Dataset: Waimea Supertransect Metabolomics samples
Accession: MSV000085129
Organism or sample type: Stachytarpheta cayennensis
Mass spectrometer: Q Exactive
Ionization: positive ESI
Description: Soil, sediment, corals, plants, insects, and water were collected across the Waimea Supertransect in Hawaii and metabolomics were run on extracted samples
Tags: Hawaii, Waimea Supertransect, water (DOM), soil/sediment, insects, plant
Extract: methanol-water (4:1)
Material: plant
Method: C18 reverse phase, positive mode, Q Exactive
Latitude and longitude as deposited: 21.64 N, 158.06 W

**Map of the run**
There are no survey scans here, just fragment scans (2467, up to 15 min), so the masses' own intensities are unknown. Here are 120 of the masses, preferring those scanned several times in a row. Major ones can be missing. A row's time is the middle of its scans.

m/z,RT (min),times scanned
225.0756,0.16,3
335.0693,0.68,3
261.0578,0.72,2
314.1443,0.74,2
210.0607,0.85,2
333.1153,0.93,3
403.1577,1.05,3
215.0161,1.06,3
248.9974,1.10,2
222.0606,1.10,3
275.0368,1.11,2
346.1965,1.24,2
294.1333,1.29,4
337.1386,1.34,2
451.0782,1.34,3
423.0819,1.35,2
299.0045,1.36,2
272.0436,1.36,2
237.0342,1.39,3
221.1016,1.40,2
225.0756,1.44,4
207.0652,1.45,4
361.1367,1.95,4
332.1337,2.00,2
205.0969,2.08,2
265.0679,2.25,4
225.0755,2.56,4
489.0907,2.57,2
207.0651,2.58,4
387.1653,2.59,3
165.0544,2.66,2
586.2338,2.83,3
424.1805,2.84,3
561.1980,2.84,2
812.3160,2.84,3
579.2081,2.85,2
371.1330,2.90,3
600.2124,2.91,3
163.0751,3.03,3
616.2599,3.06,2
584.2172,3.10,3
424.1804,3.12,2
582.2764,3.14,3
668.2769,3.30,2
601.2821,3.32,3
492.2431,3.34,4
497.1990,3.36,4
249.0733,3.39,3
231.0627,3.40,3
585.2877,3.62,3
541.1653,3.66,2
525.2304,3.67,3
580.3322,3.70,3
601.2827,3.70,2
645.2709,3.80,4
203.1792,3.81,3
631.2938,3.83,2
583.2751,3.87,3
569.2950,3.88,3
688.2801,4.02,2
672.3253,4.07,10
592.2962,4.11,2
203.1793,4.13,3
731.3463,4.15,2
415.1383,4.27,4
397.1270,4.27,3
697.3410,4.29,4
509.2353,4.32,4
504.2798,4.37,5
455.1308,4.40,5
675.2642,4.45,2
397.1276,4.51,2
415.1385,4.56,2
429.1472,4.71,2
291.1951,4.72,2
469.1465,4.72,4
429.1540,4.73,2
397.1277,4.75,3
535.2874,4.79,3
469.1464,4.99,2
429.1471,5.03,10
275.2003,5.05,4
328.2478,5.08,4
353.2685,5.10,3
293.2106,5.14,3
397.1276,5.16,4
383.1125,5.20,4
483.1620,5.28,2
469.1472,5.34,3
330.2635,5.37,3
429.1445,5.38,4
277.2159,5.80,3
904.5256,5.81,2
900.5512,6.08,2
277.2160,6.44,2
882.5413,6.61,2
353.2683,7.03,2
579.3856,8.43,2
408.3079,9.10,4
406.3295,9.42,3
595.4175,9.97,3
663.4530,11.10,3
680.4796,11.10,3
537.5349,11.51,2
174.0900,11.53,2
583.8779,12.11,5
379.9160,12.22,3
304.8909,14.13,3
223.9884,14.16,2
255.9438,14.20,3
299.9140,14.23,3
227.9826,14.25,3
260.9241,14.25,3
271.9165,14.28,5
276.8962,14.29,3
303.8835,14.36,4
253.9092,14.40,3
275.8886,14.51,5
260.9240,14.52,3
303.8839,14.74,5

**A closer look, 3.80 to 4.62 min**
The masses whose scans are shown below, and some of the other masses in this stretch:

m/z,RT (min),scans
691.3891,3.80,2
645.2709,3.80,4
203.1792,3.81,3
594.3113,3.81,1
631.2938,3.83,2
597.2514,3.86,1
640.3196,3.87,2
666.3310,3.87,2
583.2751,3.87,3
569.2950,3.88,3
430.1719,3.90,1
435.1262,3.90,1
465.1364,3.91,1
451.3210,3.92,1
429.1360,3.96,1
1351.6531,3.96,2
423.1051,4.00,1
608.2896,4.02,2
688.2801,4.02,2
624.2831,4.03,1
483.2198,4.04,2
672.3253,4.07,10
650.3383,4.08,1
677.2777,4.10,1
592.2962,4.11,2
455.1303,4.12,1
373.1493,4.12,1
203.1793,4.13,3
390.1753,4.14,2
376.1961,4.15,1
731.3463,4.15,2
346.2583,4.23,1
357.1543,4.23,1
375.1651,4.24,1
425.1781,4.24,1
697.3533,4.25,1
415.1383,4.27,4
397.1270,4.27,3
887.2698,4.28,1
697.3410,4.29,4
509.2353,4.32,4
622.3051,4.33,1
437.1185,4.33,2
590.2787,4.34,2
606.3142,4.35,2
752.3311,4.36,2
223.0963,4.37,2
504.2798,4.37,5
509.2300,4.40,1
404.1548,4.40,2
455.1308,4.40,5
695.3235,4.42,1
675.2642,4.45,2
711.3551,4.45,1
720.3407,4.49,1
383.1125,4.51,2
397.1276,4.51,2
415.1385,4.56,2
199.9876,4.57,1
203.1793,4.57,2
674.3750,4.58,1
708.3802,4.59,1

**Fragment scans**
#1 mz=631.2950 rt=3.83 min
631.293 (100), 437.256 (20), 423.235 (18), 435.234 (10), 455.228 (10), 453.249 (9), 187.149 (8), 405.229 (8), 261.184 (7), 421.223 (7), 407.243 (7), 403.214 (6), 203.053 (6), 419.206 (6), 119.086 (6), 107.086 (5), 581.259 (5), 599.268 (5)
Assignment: Fragments with one fitting formula: 119.086 C9H11+, 107.086 C8H11+.

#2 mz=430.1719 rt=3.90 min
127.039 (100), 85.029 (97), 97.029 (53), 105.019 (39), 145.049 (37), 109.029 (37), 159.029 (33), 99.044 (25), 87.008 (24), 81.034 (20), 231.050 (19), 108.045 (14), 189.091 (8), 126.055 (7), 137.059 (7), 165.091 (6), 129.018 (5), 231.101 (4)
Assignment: [M+NH4]+ of C19H24O10; a weak lead is C=CCc1ccc(OC2OC(COC(=O)CC(=O)O)C(O)C(O)C2O)c(OC)c1 or something close to it.
Peak assignments:
- 81.034: C5H5O+
- 85.029: C4H5O2+
- 87.008: C3H3O3+
- 97.029: C5H5O2+
- 99.044: C5H7O2+
- 105.019: C3H5O4+
- 109.029: C6H5O2+
- 127.039: C6H7O3+
- 129.018: C5H5O4+
- 137.059: C8H9O2+
- 145.049: C6H9O4+
- 159.029: C6H7O5+
- 165.091: C10H13O2+
- 189.091: C12H13O2+
- 231.050: C9H11O7+
Chance of each structure for C19H24O10 [M+NH4]+:
- C=CCc1ccc(OC2OC(COC(=O)CC(=O)O)C(O)C(O)C2O)c(OC)c1 (0.26)
- something else (0.74)

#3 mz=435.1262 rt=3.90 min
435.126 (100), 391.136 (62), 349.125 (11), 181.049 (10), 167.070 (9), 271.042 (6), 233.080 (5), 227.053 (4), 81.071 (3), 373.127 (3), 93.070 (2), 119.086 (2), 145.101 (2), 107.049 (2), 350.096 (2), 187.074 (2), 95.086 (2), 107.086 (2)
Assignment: Comes out with scan 2, and the two masses fit one molecule, C19H24O10, as [M+NH4]+ there and [M+Na]+ here. That would make the ion C19H24NaO10+.
Peak assignments:
- 81.071: C6H9+
- 167.070: C9H11O3+
- 181.049: C9H9O4+
- 227.053: C8H12NaO6+
- 271.042: C9H12NaO8+
- 349.125: C16H22NaO7+ (loss of C3H2O3)
- 373.127: C18H22NaO7+ (loss of CH2O3)
- 391.136: C18H24NaO8+ (loss of CO2)
- 435.126: C19H24NaO10+ precursor
Chance of each structure for C19H24O10 [M+Na]+:
- C=CCc1ccc(OC2OC(COC(=O)CC(=O)O)C(O)C(O)C2O)c(OC)c1 (0.36)
- something else (0.64)

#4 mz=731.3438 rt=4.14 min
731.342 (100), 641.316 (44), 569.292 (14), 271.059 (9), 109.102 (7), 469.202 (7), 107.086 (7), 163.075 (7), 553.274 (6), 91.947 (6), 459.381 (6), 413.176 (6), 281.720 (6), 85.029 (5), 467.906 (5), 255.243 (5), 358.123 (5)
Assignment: Neutral losses: C6H10O5 to 569.292. Fragments with one fitting formula: 109.102 C8H13+, 107.086 C8H11+, 85.029 C4H5O2+.

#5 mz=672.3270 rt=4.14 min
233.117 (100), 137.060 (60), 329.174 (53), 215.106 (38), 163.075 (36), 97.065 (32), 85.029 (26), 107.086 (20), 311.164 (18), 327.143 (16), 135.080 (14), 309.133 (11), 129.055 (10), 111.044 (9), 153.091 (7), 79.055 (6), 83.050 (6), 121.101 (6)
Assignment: Candidate ion formulas, none certain: C25H54NO19+ 0.16. Fragments with one fitting formula: 135.080 C9H11O+, 129.055 C6H9O3+, 121.101 C9H13+, 111.044 C6H7O2+, 107.086 C8H11+, 97.065 C6H9O+, 85.029 C4H5O2+, 83.050 C5H7O+, 79.055 C6H7+.

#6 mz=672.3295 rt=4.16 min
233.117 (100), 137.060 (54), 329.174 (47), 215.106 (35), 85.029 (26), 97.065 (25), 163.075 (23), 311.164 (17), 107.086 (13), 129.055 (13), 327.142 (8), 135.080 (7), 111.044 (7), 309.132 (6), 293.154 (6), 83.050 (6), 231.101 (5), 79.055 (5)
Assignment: Fragments with one fitting formula: 135.080 C9H11O+, 129.055 C6H9O3+, 111.044 C6H7O2+, 107.086 C8H11+, 97.065 C6H9O+, 85.029 C4H5O2+, 83.050 C5H7O+.

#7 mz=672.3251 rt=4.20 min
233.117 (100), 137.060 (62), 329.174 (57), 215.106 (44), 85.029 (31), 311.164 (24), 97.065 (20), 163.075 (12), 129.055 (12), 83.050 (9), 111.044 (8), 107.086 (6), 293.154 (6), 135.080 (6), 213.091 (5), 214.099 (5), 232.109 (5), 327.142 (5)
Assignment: Fragments with one fitting formula: 135.080 C9H11O+, 129.055 C6H9O3+, 111.044 C6H7O2+, 107.086 C8H11+, 97.065 C6H9O+, 85.029 C4H5O2+, 83.050 C5H7O+.

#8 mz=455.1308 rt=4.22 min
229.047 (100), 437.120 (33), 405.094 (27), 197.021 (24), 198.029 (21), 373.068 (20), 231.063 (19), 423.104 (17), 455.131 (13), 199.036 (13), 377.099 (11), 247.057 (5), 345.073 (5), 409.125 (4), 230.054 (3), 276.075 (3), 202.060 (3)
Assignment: Tentative composition C22H24NaO9+.
Peak assignments:
- 197.021: C10H6NaO3+
- 198.029: C10H7NaO3+•
- 199.036: C10H8NaO3+
- 229.047: C11H10NaO4+
- 231.063: C11H12NaO4+
- 377.099: C20H18NaO6+ (loss of C2H6O3)
- 409.125: C21H22NaO7+ (loss of CH2O2)
- 423.104: C21H20NaO8+ (loss of CH4O)
- 437.120: C22H22NaO8+ (loss of H2O)
- 455.131: C22H24NaO9+ precursor

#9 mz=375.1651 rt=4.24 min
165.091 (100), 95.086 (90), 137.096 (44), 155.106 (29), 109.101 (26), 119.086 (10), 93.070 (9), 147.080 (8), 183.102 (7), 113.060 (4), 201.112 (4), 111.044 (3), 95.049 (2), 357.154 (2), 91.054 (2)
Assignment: Likely formula C17H26O9 ([M+H]+, ion C17H27O9+).
Peak assignments:
- 93.070: C7H9+
- 95.086: C7H11+
- 109.101: C8H13+
- 113.060: C6H9O2+
- 119.086: C9H11+
- 137.096: C9H13O+
- 147.080: C10H11O+
- 155.106: C9H15O2+
- 165.091: C10H13O2+
- 183.102: C10H15O3+
- 201.112: C10H17O4+

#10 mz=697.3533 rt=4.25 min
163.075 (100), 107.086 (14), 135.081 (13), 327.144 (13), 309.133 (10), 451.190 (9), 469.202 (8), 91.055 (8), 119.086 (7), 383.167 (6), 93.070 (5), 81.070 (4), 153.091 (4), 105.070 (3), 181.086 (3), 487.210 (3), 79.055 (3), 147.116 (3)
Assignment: Candidate ion formulas, none certain: C34H53N2O13+ 0.17. Fragments with one fitting formula: 135.081 C9H11O+, 119.086 C9H11+, 107.086 C8H11+, 93.070 C7H9+, 91.055 C7H7+.

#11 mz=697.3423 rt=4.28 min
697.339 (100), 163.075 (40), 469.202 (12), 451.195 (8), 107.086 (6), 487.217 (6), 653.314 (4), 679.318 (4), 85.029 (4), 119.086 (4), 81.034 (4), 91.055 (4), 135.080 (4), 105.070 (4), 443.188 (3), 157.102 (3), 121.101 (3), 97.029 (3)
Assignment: Tentative composition C33H54NaO14+. Another ion of the same compound would help confirm this.
Peak assignments:
- 81.034: C5H5O+
- 85.029: C4H5O2+
- 91.055: C7H7+
- 97.029: C5H5O2+
- 105.070: C8H9+
- 107.086: C8H11+
- 119.086: C9H11+
- 121.101: C9H13+
- 135.080: C9H11O+
- 157.102: C12H13+
- 163.075: C10H11O2+
- 443.188: C19H32NaO10+
- 451.195: C21H32NaO9+
- 653.314: C31H50NaO13+ (loss of C2H4O)
- 697.339: C33H54NaO14+ precursor

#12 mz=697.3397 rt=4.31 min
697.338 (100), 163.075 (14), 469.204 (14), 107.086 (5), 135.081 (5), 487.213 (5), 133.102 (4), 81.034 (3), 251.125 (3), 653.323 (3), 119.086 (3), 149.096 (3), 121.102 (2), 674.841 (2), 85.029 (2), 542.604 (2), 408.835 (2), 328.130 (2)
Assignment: Tentatively the lipid MGDG 24:4;O4 (C33H54O14, [M+Na]+). Another ion of the same compound would help confirm this.
Peak assignments:
- 81.034: C5H5O+
- 85.029: C4H5O2+
- 107.086: C8H11+
- 119.086: C9H11+
- 121.102: C9H13+
- 133.102: C10H13+
- 135.081: C9H11O+
- 149.096: C10H13O+
- 163.075: C10H11O2+
- 251.125: C12H20NaO4+
- 328.130: C19H20O5+•
- 469.204: C21H34NaO10+
- 697.338: C33H54NaO14+ precursor

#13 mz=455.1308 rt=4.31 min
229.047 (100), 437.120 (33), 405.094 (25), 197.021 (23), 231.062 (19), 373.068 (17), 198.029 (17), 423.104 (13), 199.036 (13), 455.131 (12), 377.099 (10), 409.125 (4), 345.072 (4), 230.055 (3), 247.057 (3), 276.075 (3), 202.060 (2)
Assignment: Tentative composition C22H24NaO9+.
Peak assignments:
- 197.021: C10H6NaO3+
- 198.029: C10H7NaO3+•
- 199.036: C10H8NaO3+
- 229.047: C11H10NaO4+
- 231.062: C11H12NaO4+
- 377.099: C20H18NaO6+ (loss of C2H6O3)
- 423.104: C21H20NaO8+ (loss of CH4O)
- 437.120: C22H22NaO8+ (loss of H2O)
- 455.131: C22H24NaO9+ precursor

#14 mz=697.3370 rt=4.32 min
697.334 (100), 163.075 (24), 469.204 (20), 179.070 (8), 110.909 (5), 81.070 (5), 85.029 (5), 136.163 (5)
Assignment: Fragments with one fitting formula: 85.029 C4H5O2+, 81.070 C6H9+.

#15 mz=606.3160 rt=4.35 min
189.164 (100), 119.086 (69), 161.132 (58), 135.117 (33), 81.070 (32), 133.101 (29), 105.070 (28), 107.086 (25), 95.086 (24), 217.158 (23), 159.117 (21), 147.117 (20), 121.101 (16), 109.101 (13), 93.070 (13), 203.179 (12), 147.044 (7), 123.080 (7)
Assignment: Candidate ion formulas, none certain: C34H44N3O7+ 0.16. Fragments with one fitting formula: 161.132 C12H17+, 159.117 C12H15+, 147.117 C11H15+, 135.117 C10H15+, 133.101 C10H13+, 123.080 C8H11O+, 121.101 C9H13+, 119.086 C9H11+, 109.101 C8H13+, 107.086 C8H11+, 105.070 C8H9+, 95.086 C7H11+, 93.070 C7H9+, 81.070 C6H9+.

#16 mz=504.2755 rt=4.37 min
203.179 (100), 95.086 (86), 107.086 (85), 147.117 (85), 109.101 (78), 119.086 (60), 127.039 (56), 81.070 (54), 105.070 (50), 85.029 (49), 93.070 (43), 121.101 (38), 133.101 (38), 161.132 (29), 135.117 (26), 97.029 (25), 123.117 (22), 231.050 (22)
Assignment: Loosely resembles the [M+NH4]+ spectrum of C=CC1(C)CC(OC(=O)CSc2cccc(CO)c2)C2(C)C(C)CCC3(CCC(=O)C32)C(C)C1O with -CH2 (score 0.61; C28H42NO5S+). Fragments with one fitting formula: 161.132 C12H17+, 147.117 C11H15+, 135.117 C10H15+, 133.101 C10H13+, 127.039 C6H7O3+, 123.117 C9H15+, 121.101 C9H13+, 119.086 C9H11+, 109.101 C8H13+, 107.086 C8H11+, 105.070 C8H9+, 97.029 C5H5O2+, 95.086 C7H11+, 93.070 C7H9+, 85.029 C4H5O2+, 81.070 C6H9+.

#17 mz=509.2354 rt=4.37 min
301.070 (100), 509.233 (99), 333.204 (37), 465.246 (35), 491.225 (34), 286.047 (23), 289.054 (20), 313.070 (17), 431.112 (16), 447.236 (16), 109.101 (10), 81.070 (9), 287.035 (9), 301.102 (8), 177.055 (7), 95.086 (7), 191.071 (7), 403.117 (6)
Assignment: The ion is C24H38NaO10+. This scan alone may not settle the call.

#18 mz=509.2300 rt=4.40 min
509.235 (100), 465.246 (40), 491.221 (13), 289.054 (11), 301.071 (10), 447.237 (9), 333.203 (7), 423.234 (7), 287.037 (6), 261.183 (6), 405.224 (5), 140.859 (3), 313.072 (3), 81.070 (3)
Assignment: Neutral losses: H2O to 491.221. Fragments with one fitting formula: 81.070 C6H9+.

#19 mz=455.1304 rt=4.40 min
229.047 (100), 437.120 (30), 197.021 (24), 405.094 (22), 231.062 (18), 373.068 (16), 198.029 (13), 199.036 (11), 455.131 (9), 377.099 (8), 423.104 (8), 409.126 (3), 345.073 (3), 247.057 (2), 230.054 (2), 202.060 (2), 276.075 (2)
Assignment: Tentative composition C22H24NaO9+.
Peak assignments:
- 197.021: C10H6NaO3+
- 198.029: C10H7NaO3+•
- 199.036: C10H8NaO3+
- 229.047: C11H10NaO4+
- 231.062: C11H12NaO4+
- 377.099: C20H18NaO6+ (loss of C2H6O3)
- 423.104: C21H20NaO8+ (loss of CH4O)
- 437.120: C22H22NaO8+ (loss of H2O)
- 455.131: C22H24NaO9+ precursor

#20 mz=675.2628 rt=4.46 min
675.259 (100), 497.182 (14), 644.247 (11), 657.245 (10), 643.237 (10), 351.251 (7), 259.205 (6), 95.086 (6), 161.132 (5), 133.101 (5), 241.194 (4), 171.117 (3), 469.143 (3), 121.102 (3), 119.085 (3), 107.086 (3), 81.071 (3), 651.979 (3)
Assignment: Tentative composition C32H44NaO14+. This scan alone may not settle the call.
Peak assignments:
- 81.071: C6H9+
- 95.086: C7H11+
- 107.086: C8H11+
- 119.085: C9H11+
- 121.102: C9H13+
- 133.101: C10H13+
- 161.132: C12H17+
- 171.117: C13H15+
- 241.194: C18H25+
- 259.205: C18H27O+
- 351.251: C19H36NaO4+
- 643.237: C31H40NaO13+ (loss of CH4O)
- 675.259: C32H44NaO14+ precursor

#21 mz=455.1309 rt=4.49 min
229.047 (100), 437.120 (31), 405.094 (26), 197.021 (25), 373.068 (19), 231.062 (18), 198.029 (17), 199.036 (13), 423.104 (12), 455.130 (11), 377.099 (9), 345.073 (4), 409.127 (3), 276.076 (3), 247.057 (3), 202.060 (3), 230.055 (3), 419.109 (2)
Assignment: Tentative composition C22H24NaO9+.
Peak assignments:
- 197.021: C10H6NaO3+
- 198.029: C10H7NaO3+•
- 199.036: C10H8NaO3+
- 229.047: C11H10NaO4+
- 231.062: C11H12NaO4+
- 377.099: C20H18NaO6+ (loss of C2H6O3)
- 423.104: C21H20NaO8+ (loss of CH4O)
- 437.120: C22H22NaO8+ (loss of H2O)
- 455.130: C22H24NaO9+ precursor

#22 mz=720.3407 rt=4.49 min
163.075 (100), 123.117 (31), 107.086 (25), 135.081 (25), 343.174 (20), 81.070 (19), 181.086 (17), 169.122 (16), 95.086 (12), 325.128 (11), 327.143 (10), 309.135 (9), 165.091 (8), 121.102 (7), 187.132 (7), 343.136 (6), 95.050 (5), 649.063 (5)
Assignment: Fragments with one fitting formula: 169.122 C10H17O2+, 135.081 C9H11O+, 123.117 C9H15+, 121.102 C9H13+, 107.086 C8H11+, 95.086 C7H11+, 95.050 C6H7O+, 81.070 C6H9+.

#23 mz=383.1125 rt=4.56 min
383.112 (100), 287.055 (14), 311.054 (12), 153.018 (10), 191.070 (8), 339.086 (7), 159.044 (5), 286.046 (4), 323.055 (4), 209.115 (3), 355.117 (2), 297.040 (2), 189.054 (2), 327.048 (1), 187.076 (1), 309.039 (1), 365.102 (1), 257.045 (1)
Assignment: Tentative composition C21H19O7+.
Peak assignments:
- 153.018: C7H5O4+
- 159.044: C10H7O2+
- 187.076: C12H11O2+
- 189.054: C11H9O3+
- 191.070: C11H11O3+
- 257.045: C14H9O5+
- 287.055: C15H11O6+ (loss of C6H8O)
- 297.040: C16H9O6+ (loss of C5H10O)
- 309.039: C17H9O6+ (loss of C4H10O)
- 323.055: C18H11O6+ (loss of C3H8O)
- 339.086: C19H15O6+ (loss of C2H4O)
- 355.117: C20H19O6+ (loss of CO)
- 365.102: C21H17O6+ (loss of H2O)
- 383.112: C21H19O7+ precursor

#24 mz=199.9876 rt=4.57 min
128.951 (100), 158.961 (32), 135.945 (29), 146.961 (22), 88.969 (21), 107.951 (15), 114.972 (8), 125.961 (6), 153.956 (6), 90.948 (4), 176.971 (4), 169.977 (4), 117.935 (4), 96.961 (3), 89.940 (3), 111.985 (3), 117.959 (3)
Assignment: Reads as inorganic or metal-containing ion.

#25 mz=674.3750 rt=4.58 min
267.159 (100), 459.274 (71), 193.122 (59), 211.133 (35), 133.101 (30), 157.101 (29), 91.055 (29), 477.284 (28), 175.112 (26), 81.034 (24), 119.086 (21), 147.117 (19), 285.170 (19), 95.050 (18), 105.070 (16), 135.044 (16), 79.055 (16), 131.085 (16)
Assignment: Likely formula C33H52O13 ([M+NH4]+, ion C33H56NO13+).
Peak assignments:
- 79.055: C6H7+
- 81.034: C5H5O+
- 91.055: C7H7+
- 95.050: C6H7O+
- 105.070: C8H9+
- 119.086: C9H11+
- 131.085: C10H11+
- 133.101: C10H13+
- 135.044: C8H7O2+
- 147.117: C11H15+
- 157.101: C12H13+
- 175.112: C12H15O+
- 193.122: C12H17O2+
- 211.133: C12H19O3+
- 267.159: C15H23O4+
- 285.170: C15H25O5+
- 477.284: C27H41O7+

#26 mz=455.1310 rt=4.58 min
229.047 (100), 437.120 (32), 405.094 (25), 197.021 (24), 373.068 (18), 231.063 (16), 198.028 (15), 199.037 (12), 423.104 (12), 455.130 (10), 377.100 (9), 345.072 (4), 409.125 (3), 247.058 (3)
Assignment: Tentative composition C22H24NaO9+.
Peak assignments:
- 197.021: C10H6NaO3+
- 198.028: C10H7NaO3+•
- 199.037: C10H8NaO3+
- 229.047: C11H10NaO4+
- 231.063: C11H12NaO4+
- 377.100: C20H18NaO6+ (loss of C2H6O3)
- 423.104: C21H20NaO8+ (loss of CH4O)
- 437.120: C22H22NaO8+ (loss of H2O)
- 455.130: C22H24NaO9+ precursor

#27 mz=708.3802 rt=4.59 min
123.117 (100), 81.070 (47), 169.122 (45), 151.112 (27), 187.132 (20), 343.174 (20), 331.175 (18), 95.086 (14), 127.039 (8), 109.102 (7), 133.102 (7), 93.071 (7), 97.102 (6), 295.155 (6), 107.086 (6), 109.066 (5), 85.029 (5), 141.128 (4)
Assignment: Likely formula C33H54O15 ([M+NH4]+, ion C33H58NO15+). This scan alone may not settle the call.
Peak assignments:
- 81.070: C6H9+
- 85.029: C4H5O2+
- 93.071: C7H9+
- 95.086: C7H11+
- 97.102: C7H13+
- 107.086: C8H11+
- 109.066: C7H9O+
- 109.102: C8H13+
- 123.117: C9H15+
- 127.039: C6H7O3+
- 133.102: C10H13+
- 141.128: C9H17O+
- 151.112: C10H15O+
- 169.122: C10H17O2+
- 187.132: C10H19O3+
- 295.155: C16H23O5+
- 331.175: C16H27O7+

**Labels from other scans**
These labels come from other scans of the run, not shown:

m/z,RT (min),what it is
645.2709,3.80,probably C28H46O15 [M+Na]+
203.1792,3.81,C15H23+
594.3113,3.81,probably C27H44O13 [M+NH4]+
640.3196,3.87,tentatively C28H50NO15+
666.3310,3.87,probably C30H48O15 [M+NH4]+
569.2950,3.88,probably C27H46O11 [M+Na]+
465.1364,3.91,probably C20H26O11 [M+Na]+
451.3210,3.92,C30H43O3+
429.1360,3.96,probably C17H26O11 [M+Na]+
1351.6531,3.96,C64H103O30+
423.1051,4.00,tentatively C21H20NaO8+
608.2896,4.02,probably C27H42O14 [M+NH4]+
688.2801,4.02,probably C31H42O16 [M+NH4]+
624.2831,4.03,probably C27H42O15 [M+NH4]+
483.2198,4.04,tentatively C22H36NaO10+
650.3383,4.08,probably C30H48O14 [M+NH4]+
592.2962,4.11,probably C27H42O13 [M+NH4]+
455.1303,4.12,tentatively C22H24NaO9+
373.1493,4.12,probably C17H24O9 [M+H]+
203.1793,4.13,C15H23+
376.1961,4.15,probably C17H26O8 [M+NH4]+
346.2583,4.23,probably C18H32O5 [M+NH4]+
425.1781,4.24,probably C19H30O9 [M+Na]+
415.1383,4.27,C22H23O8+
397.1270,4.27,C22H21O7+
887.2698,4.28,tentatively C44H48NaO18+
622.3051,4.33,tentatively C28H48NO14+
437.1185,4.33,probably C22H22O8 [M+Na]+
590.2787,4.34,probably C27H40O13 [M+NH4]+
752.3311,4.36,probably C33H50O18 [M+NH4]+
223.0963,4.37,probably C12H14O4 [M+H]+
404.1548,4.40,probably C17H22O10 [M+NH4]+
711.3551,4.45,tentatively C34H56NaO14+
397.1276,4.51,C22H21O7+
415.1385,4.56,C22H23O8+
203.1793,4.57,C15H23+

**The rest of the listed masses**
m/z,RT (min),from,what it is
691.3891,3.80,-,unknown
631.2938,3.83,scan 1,unknown
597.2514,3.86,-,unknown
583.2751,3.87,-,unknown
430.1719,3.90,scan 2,"tentatively C=CCc1ccc(OC2OC(COC(=O)CC(=O)O)C(O)C(O)C2O)c(OC)c1 or an isomer, C19H24O10 [M+NH4]+"
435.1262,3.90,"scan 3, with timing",probably [M+Na]+ of the molecule that gives 430.1719 (C19H24O10)
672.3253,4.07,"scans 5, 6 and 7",unknown
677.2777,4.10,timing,probably [M+2Na-H]+ of the molecule that gives 650.3383 (C30H48O14)
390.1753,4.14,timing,probably [M+NH4]+ of the molecule that gives 373.1493 (C17H24O9)
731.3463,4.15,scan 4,unknown
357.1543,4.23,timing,probably [M+H-H2O]+ of the molecule that gives 375.1651 (C17H26O9)
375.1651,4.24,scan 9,probably C17H26O9 [M+H]+
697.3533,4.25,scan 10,unknown
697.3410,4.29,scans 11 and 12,"tentatively MGDG 24:4;O4, C33H54O14 [M+Na]+"
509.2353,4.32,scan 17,probably C24H38NaO10+
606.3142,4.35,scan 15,unknown
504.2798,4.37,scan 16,unknown
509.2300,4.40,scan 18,unknown
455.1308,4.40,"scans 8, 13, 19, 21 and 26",tentatively C22H24NaO9+
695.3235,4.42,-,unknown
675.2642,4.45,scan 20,tentatively C32H44NaO14+
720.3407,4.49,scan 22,unknown
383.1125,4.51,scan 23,tentatively C21H19O7+
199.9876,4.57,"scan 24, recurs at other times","probably an inorganic or metal-containing ion (perhaps background, or a peak's tail)"
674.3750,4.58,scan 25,probably C33H52O13 [M+NH4]+
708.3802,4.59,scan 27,probably C33H54O15 [M+NH4]+

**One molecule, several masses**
- At 3.90 min, 2 masses probably come from one molecule, tentatively C=CCc1ccc(OC2OC(COC(=O)CC(=O)O)C(O)C(O)C2O)c(OC)c1 or an isomer (C19H24O10): 430.1719 [M+NH4]+ and 435.1262 [M+Na]+.
- At 4.08 min, 2 masses probably come from one molecule, C30H48O14: 650.3383 [M+NH4]+ and 677.2777 [M+2Na-H]+.
- At 4.12 min, 2 masses probably come from one molecule, C17H24O9: 373.1493 [M+H]+ and 390.1753 [M+NH4]+.
- At 4.24 min, 2 masses probably come from one molecule, C17H26O9: 375.1651 [M+H]+ and 357.1543 [M+H-H2O]+.